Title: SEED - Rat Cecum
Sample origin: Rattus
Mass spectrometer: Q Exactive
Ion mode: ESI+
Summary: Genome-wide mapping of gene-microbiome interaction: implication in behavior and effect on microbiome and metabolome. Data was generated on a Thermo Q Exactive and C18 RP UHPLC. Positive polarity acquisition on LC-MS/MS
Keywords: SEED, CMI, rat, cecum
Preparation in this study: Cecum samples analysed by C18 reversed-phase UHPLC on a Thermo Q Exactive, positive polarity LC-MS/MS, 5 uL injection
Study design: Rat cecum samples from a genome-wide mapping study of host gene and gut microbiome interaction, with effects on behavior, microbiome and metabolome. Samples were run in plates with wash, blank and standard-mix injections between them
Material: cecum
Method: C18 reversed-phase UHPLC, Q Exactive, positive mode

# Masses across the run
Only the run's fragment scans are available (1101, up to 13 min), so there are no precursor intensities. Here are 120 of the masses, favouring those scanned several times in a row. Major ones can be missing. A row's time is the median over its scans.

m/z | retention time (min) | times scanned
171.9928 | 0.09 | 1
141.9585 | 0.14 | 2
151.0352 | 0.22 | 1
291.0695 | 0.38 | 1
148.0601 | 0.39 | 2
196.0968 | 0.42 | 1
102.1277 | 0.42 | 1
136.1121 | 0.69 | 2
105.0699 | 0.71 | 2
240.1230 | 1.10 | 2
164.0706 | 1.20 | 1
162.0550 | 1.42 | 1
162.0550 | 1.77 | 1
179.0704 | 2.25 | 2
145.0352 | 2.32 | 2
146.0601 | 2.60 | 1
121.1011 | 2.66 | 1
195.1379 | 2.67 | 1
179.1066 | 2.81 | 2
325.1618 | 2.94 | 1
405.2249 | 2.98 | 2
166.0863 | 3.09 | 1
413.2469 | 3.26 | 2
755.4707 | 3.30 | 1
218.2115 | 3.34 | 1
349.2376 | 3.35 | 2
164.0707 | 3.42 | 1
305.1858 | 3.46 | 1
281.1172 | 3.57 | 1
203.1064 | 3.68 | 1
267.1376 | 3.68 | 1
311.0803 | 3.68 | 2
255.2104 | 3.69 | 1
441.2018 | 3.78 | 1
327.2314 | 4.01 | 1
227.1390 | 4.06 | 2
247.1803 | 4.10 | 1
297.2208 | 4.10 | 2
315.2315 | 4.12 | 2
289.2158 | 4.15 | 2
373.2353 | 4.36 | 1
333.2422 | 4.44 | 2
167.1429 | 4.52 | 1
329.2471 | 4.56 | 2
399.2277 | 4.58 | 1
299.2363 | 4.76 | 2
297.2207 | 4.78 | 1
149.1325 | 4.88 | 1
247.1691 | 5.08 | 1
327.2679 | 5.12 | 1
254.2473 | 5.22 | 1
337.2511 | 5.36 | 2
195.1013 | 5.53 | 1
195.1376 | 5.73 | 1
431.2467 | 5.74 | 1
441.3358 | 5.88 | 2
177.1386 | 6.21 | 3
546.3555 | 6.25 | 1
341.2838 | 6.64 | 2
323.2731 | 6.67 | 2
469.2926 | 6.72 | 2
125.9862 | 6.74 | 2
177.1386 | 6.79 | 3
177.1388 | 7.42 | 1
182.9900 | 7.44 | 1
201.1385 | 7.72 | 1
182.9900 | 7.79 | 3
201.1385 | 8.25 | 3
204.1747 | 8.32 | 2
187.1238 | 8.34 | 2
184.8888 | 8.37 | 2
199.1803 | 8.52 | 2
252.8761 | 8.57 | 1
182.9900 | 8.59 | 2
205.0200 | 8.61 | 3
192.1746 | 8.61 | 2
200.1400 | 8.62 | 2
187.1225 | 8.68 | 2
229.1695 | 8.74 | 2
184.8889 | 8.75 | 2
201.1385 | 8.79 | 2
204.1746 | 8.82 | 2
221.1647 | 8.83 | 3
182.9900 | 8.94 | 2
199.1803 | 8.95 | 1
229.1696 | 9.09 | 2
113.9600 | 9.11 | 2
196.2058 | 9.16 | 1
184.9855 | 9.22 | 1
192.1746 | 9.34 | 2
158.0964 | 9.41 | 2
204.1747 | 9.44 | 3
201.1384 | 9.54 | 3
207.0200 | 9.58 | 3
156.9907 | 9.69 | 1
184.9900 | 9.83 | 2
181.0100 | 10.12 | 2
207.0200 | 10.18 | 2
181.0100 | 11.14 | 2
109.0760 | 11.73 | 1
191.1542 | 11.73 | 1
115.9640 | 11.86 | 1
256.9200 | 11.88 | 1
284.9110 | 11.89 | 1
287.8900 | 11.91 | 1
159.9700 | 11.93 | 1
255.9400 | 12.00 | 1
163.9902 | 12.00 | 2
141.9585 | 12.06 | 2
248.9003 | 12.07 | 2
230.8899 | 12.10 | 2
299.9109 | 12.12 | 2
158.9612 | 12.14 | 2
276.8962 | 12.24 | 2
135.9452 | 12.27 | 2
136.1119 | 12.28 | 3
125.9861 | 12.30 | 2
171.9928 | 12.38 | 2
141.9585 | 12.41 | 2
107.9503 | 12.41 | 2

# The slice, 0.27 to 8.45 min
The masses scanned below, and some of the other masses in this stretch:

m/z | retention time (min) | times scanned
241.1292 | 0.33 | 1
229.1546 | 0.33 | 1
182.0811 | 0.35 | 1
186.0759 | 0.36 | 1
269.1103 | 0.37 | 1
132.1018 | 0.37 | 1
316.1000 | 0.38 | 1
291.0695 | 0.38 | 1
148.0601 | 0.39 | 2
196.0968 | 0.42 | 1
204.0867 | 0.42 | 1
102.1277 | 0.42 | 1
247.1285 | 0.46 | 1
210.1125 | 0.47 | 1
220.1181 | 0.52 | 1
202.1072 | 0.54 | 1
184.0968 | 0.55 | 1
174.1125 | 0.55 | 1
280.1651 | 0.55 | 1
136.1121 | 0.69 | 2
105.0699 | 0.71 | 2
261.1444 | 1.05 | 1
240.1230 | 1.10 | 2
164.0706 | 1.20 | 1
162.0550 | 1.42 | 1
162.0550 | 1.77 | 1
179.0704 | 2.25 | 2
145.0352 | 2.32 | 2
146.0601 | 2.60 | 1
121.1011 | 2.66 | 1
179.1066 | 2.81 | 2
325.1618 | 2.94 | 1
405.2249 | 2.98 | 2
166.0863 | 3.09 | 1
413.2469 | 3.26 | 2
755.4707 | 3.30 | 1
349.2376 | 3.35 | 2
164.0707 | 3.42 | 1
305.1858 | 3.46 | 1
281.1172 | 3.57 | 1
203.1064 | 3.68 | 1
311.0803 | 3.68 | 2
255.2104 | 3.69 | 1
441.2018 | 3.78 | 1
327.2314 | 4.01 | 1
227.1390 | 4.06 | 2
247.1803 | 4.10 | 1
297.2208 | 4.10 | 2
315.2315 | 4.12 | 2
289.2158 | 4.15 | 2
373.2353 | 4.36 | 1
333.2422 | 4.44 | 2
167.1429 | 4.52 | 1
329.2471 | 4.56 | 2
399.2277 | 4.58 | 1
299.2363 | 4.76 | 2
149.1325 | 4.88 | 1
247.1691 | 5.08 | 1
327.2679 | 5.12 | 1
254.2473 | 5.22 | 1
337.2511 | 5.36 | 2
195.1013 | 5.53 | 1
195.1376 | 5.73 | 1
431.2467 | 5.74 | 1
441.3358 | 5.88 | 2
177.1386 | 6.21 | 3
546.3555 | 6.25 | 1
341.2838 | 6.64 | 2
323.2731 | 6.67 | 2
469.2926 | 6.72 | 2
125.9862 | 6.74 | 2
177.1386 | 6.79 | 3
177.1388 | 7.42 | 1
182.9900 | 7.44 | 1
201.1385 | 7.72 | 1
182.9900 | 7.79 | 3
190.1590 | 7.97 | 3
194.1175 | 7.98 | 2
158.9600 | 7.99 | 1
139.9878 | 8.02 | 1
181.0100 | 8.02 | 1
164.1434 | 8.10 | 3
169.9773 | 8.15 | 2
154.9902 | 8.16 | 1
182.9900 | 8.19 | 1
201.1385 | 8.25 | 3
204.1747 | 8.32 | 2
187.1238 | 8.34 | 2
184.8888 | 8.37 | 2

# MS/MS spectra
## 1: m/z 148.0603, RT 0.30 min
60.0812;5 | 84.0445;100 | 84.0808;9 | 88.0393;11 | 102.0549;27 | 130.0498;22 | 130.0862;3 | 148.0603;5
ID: glutamic acid, C5H9NO4, [M+H]+, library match (level 2). SMILES NC(CCC(=O)O)C(=O)O. Class: Organic acids and derivatives / Carboxylic acids and derivatives.

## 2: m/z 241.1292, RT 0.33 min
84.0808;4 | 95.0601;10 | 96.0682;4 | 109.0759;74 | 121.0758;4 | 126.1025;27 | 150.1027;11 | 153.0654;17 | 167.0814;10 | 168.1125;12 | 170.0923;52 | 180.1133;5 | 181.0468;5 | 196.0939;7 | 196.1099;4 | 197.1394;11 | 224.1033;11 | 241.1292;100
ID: Anserine, C10H16N4O3, [M+H]+, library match (level 2). SMILES Cn1cncc1CC(NC(=O)CCN)C(=O)O. Class: Organic acids and derivatives / Peptidomimetics.

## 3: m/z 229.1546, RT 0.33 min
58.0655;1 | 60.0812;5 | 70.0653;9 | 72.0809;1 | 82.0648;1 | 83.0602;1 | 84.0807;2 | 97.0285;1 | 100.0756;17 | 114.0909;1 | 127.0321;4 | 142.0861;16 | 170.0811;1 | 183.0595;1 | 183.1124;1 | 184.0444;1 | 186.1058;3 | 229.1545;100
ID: Composition C11H21N2O3+; not identified further. Confidence 1.00. Likely class: Carboxylic acids and derivatives.

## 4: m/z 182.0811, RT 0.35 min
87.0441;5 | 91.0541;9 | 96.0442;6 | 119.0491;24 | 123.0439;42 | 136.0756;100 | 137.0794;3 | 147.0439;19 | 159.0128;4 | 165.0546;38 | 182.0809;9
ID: Peaks explained: 165.0546 C9H9O3+, 136.0756 C8H10NO+, 123.0439 C7H7O2+. Putatively Tyrosine (C9H11NO3, [M+H]+): c1(O)ccc(CC(N)C(=O)O)cc1. (Organic acids and derivatives / Carboxylic acids and derivatives)

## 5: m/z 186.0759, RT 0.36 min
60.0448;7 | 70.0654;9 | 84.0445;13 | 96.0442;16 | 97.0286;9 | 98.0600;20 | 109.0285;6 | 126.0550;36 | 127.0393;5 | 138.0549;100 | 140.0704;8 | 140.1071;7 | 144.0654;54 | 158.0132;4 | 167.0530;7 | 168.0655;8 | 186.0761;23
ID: Composition C8H12NO4+; not identified further. Confidence 1.00. Likely class: Organooxygen compounds.

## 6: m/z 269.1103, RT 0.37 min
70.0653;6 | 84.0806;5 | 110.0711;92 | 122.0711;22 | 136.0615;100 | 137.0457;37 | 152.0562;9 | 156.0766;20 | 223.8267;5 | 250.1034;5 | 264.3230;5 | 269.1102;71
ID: Ion C10H18N2NaO5+, likely [M+Na]+ of C10H18N2O5; structure open. Confidence 0.91. Likely class: Carboxylic acids and derivatives. Another ion of the same compound would help confirm this.

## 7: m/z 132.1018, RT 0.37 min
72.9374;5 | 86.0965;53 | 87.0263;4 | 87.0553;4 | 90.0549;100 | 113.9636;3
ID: Ion C6H14NO2+, likely [M+H]+ of C6H13NO2; structure open. Confidence 0.97. Likely class: Carboxylic acids and derivatives.
Structure candidates for C6H13NO2 [M+H]+, most likely first:
- 2-(propan-2-ylamino)propanoic acid, CC(C)NC(C)C(=O)O, p=0.05
- Leucine, CC(C)CC(N)C(=O)O, p=0.05
- something else, p=0.90

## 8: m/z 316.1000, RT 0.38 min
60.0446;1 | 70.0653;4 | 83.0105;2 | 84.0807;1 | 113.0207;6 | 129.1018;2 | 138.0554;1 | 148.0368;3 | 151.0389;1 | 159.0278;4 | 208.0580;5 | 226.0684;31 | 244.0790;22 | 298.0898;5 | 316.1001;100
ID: Fragments: 298.0898 C11H17NNaO7+, 244.0790 C8H15NNaO6+, 226.0684 C8H13NNaO5+, 208.0580 C8H11NNaO4+, 148.0368 C6H7NNaO2+, 113.0207 C3H6NaO3+. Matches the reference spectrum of N-Acetylmuramic Acid. Formula C11H19NO8, ion [M+Na]+, structure C1(CO)OC(O)C(NC(C)=O)C(OC(C)C(=O)O)C1O. Belongs to Organic oxygen compounds / Organooxygen compounds.

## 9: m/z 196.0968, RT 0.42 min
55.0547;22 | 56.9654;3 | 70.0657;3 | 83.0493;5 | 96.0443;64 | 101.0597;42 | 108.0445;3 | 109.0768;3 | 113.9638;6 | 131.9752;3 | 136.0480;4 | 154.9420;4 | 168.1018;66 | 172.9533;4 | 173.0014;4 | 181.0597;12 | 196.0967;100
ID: Fragment formulas: 168.1018 C9H14NO2+, 108.0445 C6H6NO+, 101.0597 C5H9O2+, 96.0443 C5H6NO+, 83.0493 C5H7O+, 55.0547 C4H7+. Composition C10H14NO3+; not identified further. Confidence 0.99.
Structure candidates for C10H13NO3 [M+H]+, most likely first:
- 5-(4-oxo-1-pyridinyl)pentanoic acid, O=C(O)CCCCn1ccc(=O)cc1, p=0.11
- something else, p=0.89

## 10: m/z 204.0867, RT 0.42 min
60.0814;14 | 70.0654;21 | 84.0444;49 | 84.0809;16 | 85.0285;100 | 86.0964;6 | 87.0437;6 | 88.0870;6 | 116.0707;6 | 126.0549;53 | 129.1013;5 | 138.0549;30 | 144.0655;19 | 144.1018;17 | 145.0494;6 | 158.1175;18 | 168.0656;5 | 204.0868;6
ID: Tentatively N-acetylglucosamine, CC(=O)NC1C(O)OC(CO)C(O)C1O (C8H15NO6, [M+H-H2O]+). Confidence 0.55. Likely class: Organooxygen compounds.
Structure candidates, most likely first:
- N-acetylglucosamine, CC(=O)NC1C(O)OC(CO)C(O)C1O as [M+H-H2O]+, p=0.55
- N-Acetyl-glucopyranosylamine, CC(=O)NC1OC(CO)C(O)C(O)C1O as [M+H-H2O]+, p=0.09
- CC1=NC2C(O1)OC(CO)C(O)C2O as [M+H]+, p=0.03
- something else, p=0.33

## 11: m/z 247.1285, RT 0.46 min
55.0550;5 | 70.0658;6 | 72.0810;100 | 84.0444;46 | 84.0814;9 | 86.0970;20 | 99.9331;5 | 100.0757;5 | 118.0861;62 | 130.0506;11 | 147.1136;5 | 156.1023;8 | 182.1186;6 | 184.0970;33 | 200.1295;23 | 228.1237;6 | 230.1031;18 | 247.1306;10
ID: Comes out with scan 6, and together they fit one molecule, C10H18N2O5, as [M+Na]+ there and [M+H]+ here. Tentatively gamma-glutamylvaline, CC(C)C(NC(=O)CCC(N)C(=O)O)C(=O)O (C10H18N2O5, [M+H]+). Confidence 0.69. Likely class: Carboxylic acids and derivatives.
Structure candidates for C10H18N2O5 [M+H]+, most likely first:
- gamma-glutamylvaline, CC(C)C(NC(=O)CCC(N)C(=O)O)C(=O)O, p=0.69
- 2-amino-5-[[(1S)-1-carboxybutyl]amino]-5-oxopentanoic acid, CCCC(NC(=O)CCC(N)C(=O)O)C(=O)O, p=0.04
- something else, p=0.27

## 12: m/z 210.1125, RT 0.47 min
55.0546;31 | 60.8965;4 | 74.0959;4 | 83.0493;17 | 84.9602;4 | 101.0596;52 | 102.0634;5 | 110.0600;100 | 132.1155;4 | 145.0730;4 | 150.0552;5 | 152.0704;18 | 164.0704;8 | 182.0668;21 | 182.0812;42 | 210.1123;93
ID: Composition C11H16NO3+; not identified further. Confidence 0.99.
Structure candidates for C11H15NO3 [M+H]+, most likely first:
- 5-(4-methyl-2-oxo-1-pyridinyl)pentanoic acid, Cc1ccn(CCCCC(=O)O)c(=O)c1, p=0.06
- 5-(3-methyl-2-oxo-1-pyridinyl)pentanoic acid, Cc1cccn(CCCCC(=O)O)c1=O, p=0.04
- something else, p=0.90

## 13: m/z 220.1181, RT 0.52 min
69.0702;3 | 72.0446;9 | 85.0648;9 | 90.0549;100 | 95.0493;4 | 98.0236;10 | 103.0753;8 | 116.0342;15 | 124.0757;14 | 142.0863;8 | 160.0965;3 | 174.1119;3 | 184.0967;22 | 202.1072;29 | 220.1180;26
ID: Fragments: 202.1072 C9H16NO4+, 90.0549 C3H8NO2+. pantothenic acid, C9H17NO5, [M+H]+, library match (level 2). SMILES CC(C)(CO)C(O)C(=O)NCCC(=O)O. Compound class: Organooxygen compounds.

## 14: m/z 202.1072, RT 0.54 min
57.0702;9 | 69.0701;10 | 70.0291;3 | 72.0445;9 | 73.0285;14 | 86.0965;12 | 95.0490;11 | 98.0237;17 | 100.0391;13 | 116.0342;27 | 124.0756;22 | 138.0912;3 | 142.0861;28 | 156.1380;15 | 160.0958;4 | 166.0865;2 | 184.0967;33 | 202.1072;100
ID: Elutes with scan 13, and the two masses fit one molecule, C9H17NO5, as [M+H]+ there and [M+H-H2O]+ here. So this ion is probably C9H16NO4+.

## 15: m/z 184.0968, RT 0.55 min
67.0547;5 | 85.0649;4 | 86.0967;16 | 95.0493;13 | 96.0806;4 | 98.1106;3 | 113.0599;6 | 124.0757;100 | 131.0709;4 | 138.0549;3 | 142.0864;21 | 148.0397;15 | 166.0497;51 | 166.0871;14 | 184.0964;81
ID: Comes out with scan 13, and together they fit one molecule, C9H17NO5, as [M+H]+ there and [M+H-2H2O]+ here. So this ion is probably C9H14NO3+.

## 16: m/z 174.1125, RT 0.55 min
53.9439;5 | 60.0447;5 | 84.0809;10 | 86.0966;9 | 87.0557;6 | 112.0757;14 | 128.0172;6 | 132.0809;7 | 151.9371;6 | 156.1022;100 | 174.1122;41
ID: Assigned product ions: 156.1022 C8H14NO2+, 112.0757 C6H10NO+. Ion C8H16NO3+, likely [M+H]+ of C8H15NO3; structure open. Confidence 0.93.

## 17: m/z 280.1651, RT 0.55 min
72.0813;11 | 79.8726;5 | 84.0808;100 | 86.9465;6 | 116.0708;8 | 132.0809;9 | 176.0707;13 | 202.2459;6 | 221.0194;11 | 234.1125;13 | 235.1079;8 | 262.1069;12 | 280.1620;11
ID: Composition C14H22N3O3+; not identified further. Confidence 0.98.

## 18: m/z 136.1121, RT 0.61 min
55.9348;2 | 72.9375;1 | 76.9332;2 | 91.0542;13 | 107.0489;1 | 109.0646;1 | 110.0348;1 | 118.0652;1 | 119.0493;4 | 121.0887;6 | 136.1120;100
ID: Composition C9H14N+; not identified further. Confidence 1.00.

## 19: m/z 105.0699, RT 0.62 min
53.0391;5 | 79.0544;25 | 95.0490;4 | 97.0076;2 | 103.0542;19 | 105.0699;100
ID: Assigned ions: 79.0544 C6H7+, 53.0391 C4H5+. Composition C8H9+; not identified further. Confidence 1.00.

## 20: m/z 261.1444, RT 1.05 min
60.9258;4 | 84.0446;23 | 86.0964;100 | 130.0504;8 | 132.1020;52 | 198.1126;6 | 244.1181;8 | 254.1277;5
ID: Level 2: gamma-Glutamylleucine | C11H20N2O5 | [M+H]+ | CC(C)CC(NC(=O)CCC(N)C(=O)O)C(=O)O No standard was run, so an isomer is possible. Class: Organic acids and derivatives / Carboxylic acids and derivatives.

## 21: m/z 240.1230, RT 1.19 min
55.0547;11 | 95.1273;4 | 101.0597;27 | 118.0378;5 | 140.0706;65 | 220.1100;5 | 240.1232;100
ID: Composition C12H18NO4+; not identified further. Confidence 0.99.
Structure candidates for C12H17NO4 [M+H]+, most likely first:
- CCc1c(O)c(=O)ccn1CCCCC(=O)O (in silico), p=0.17
- something else, p=0.83

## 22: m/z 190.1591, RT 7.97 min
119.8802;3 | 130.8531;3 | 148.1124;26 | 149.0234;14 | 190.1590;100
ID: Ion C13H20N+, likely [M+H]+ of C13H19N; structure open. Confidence 0.73.

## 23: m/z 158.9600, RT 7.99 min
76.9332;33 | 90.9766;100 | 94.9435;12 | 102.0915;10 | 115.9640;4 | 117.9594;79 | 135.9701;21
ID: Likely inorganic or metal-containing ion. Confidence 0.80.

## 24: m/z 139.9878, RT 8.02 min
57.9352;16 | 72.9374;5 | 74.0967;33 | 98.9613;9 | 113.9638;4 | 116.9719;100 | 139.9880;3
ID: Likely inorganic or metal-containing ion. Confidence 0.80.

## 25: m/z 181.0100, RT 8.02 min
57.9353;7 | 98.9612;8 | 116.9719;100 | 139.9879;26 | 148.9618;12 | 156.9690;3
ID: Likely inorganic or metal-containing ion. Confidence 0.80.

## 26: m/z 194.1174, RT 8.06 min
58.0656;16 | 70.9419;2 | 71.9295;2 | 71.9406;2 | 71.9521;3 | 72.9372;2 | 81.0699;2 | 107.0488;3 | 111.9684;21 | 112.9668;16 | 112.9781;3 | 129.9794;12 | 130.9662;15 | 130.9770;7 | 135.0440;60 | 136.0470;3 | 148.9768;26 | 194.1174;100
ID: Ion C11H16NO2+, likely [M]+ of C11H16NO2; structure open.

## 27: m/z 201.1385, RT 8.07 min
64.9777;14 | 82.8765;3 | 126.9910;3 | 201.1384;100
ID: Composition C13H17N2+; not identified further. A better scan would help confirm this.

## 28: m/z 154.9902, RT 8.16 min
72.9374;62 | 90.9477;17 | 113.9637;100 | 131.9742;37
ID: Likely inorganic or metal-containing ion. Confidence 0.80.

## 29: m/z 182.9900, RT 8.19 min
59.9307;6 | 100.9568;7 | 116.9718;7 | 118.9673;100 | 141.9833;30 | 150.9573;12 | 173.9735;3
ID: Likely inorganic or metal-containing ion. Confidence 0.80.

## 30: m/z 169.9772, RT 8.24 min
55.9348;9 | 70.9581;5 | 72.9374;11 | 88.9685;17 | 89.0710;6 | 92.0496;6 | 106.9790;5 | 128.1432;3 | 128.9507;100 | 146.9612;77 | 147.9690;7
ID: Likely inorganic or metal-containing ion. Confidence 0.80.

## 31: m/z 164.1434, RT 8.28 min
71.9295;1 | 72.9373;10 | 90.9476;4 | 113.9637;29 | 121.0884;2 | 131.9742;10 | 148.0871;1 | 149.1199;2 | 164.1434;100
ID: Likely inorganic or metal-containing ion. Confidence 0.80.

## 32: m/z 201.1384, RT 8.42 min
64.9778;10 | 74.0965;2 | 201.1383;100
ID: Composition C13H17N2+; not identified further. A better scan would help confirm this.

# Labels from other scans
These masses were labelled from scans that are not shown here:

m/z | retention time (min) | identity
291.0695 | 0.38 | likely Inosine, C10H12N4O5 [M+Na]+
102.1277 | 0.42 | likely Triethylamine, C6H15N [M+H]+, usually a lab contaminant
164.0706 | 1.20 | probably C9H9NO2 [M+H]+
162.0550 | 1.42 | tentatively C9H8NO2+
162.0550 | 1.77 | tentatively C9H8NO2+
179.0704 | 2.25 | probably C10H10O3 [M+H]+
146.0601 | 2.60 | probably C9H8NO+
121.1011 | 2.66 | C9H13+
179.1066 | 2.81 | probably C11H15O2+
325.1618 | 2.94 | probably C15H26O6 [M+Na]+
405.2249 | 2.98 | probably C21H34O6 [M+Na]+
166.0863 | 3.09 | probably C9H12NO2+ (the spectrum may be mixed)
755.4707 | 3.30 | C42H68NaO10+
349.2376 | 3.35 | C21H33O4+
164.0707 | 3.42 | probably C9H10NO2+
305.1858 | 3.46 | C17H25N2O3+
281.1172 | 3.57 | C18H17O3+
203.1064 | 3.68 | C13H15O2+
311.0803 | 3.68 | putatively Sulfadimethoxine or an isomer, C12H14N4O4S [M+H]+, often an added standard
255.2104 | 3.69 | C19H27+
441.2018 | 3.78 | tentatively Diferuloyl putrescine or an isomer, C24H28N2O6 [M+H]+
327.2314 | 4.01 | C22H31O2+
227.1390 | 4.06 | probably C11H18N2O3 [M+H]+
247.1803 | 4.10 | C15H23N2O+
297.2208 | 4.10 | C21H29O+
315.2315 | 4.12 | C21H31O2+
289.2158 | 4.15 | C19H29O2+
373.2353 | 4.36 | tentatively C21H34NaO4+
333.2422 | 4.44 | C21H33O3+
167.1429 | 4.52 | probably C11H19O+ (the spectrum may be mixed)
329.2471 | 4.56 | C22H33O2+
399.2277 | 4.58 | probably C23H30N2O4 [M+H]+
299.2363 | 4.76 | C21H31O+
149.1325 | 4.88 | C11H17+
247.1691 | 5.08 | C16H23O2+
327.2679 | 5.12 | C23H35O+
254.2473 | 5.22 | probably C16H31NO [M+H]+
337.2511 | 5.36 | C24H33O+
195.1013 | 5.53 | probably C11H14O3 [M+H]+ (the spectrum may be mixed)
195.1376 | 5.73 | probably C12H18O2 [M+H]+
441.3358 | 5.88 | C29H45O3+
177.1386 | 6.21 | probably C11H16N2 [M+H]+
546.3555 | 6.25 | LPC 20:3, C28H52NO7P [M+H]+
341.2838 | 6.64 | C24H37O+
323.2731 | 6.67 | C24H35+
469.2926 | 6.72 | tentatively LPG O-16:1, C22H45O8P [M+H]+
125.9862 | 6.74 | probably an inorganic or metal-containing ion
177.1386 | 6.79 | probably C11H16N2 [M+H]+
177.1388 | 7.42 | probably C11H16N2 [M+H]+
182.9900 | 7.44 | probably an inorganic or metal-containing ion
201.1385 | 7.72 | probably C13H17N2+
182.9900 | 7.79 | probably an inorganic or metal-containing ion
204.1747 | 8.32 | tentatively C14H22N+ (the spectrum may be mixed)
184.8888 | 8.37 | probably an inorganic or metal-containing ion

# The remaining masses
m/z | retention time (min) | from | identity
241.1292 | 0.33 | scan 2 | putatively Anserine, C10H16N4O3 [M+H]+
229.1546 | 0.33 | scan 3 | C11H21N2O3+
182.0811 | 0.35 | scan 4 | putatively Tyrosine, C9H11NO3 [M+H]+
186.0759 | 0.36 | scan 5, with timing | probably [M+H-2H2O]+ of the molecule that gives 204.0867 (tentatively N-acetylglucosamine)
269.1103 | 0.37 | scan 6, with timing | probably [M+Na]+ of the molecule that gives 247.1285 (tentatively gamma-glutamylvaline)
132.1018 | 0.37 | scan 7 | probably C6H13NO2 [M+H]+
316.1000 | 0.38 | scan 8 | putatively N-Acetylmuramic Acid, C11H19NO8 [M+Na]+
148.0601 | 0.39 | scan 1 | putatively glutamic acid, C5H9NO4 [M+H]+
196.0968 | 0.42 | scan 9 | C10H14NO3+
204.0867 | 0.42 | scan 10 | tentatively N-acetylglucosamine, C8H15NO6 [M+H-H2O]+
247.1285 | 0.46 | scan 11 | tentatively gamma-glutamylvaline, C10H18N2O5 [M+H]+
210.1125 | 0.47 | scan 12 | C11H16NO3+
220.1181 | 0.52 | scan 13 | putatively pantothenic acid, C9H17NO5 [M+H]+
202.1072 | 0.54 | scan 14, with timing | probably [M+H-H2O]+ of the molecule that gives 220.1181 (putatively pantothenic acid)
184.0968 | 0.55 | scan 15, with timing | probably [M+H-2H2O]+ of the molecule that gives 220.1181 (putatively pantothenic acid)
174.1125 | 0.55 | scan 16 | probably C8H15NO3 [M+H]+
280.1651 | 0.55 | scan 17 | C14H22N3O3+
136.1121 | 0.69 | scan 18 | C9H14N+
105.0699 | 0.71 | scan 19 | C8H9+
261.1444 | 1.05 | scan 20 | putatively gamma-Glutamylleucine or an isomer, C11H20N2O5 [M+H]+
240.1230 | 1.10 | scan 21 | C12H18NO4+
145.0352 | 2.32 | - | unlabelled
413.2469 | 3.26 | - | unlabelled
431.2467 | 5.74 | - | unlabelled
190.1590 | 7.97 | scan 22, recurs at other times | probably C13H19N [M+H]+ (perhaps background, or a peak's tail)
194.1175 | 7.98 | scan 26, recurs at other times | probably C11H16NO2 [M]+ (perhaps background, or a peak's tail)
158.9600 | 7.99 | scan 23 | probably an inorganic or metal-containing ion
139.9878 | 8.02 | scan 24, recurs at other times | probably an inorganic or metal-containing ion (perhaps background, or a peak's tail)
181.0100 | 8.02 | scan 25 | probably an inorganic or metal-containing ion
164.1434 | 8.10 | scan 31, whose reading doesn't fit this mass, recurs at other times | unlabelled (perhaps background, or a peak's tail)
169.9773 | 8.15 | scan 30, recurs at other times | probably an inorganic or metal-containing ion (perhaps background, or a peak's tail)
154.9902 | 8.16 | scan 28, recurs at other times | probably an inorganic or metal-containing ion (perhaps background, or a peak's tail)
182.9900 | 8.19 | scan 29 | probably an inorganic or metal-containing ion
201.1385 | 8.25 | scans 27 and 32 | probably C13H17N2+
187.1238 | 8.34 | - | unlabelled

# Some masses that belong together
- At 0.42 min, 2 masses probably come from one molecule, tentatively N-acetylglucosamine (C8H15NO6): 204.0867 [M+H-H2O]+ and 186.0759 [M+H-2H2O]+.
- At 0.46 min, 2 masses probably come from one molecule, tentatively gamma-glutamylvaline (C10H18N2O5): 247.1285 [M+H]+ and 269.1103 [M+Na]+.
- At 0.52 min, 3 masses probably come from one molecule, putatively pantothenic acid (C9H17NO5): 220.1181 [M+H]+, 202.1072 [M+H-H2O]+ and 184.0968 [M+H-2H2O]+.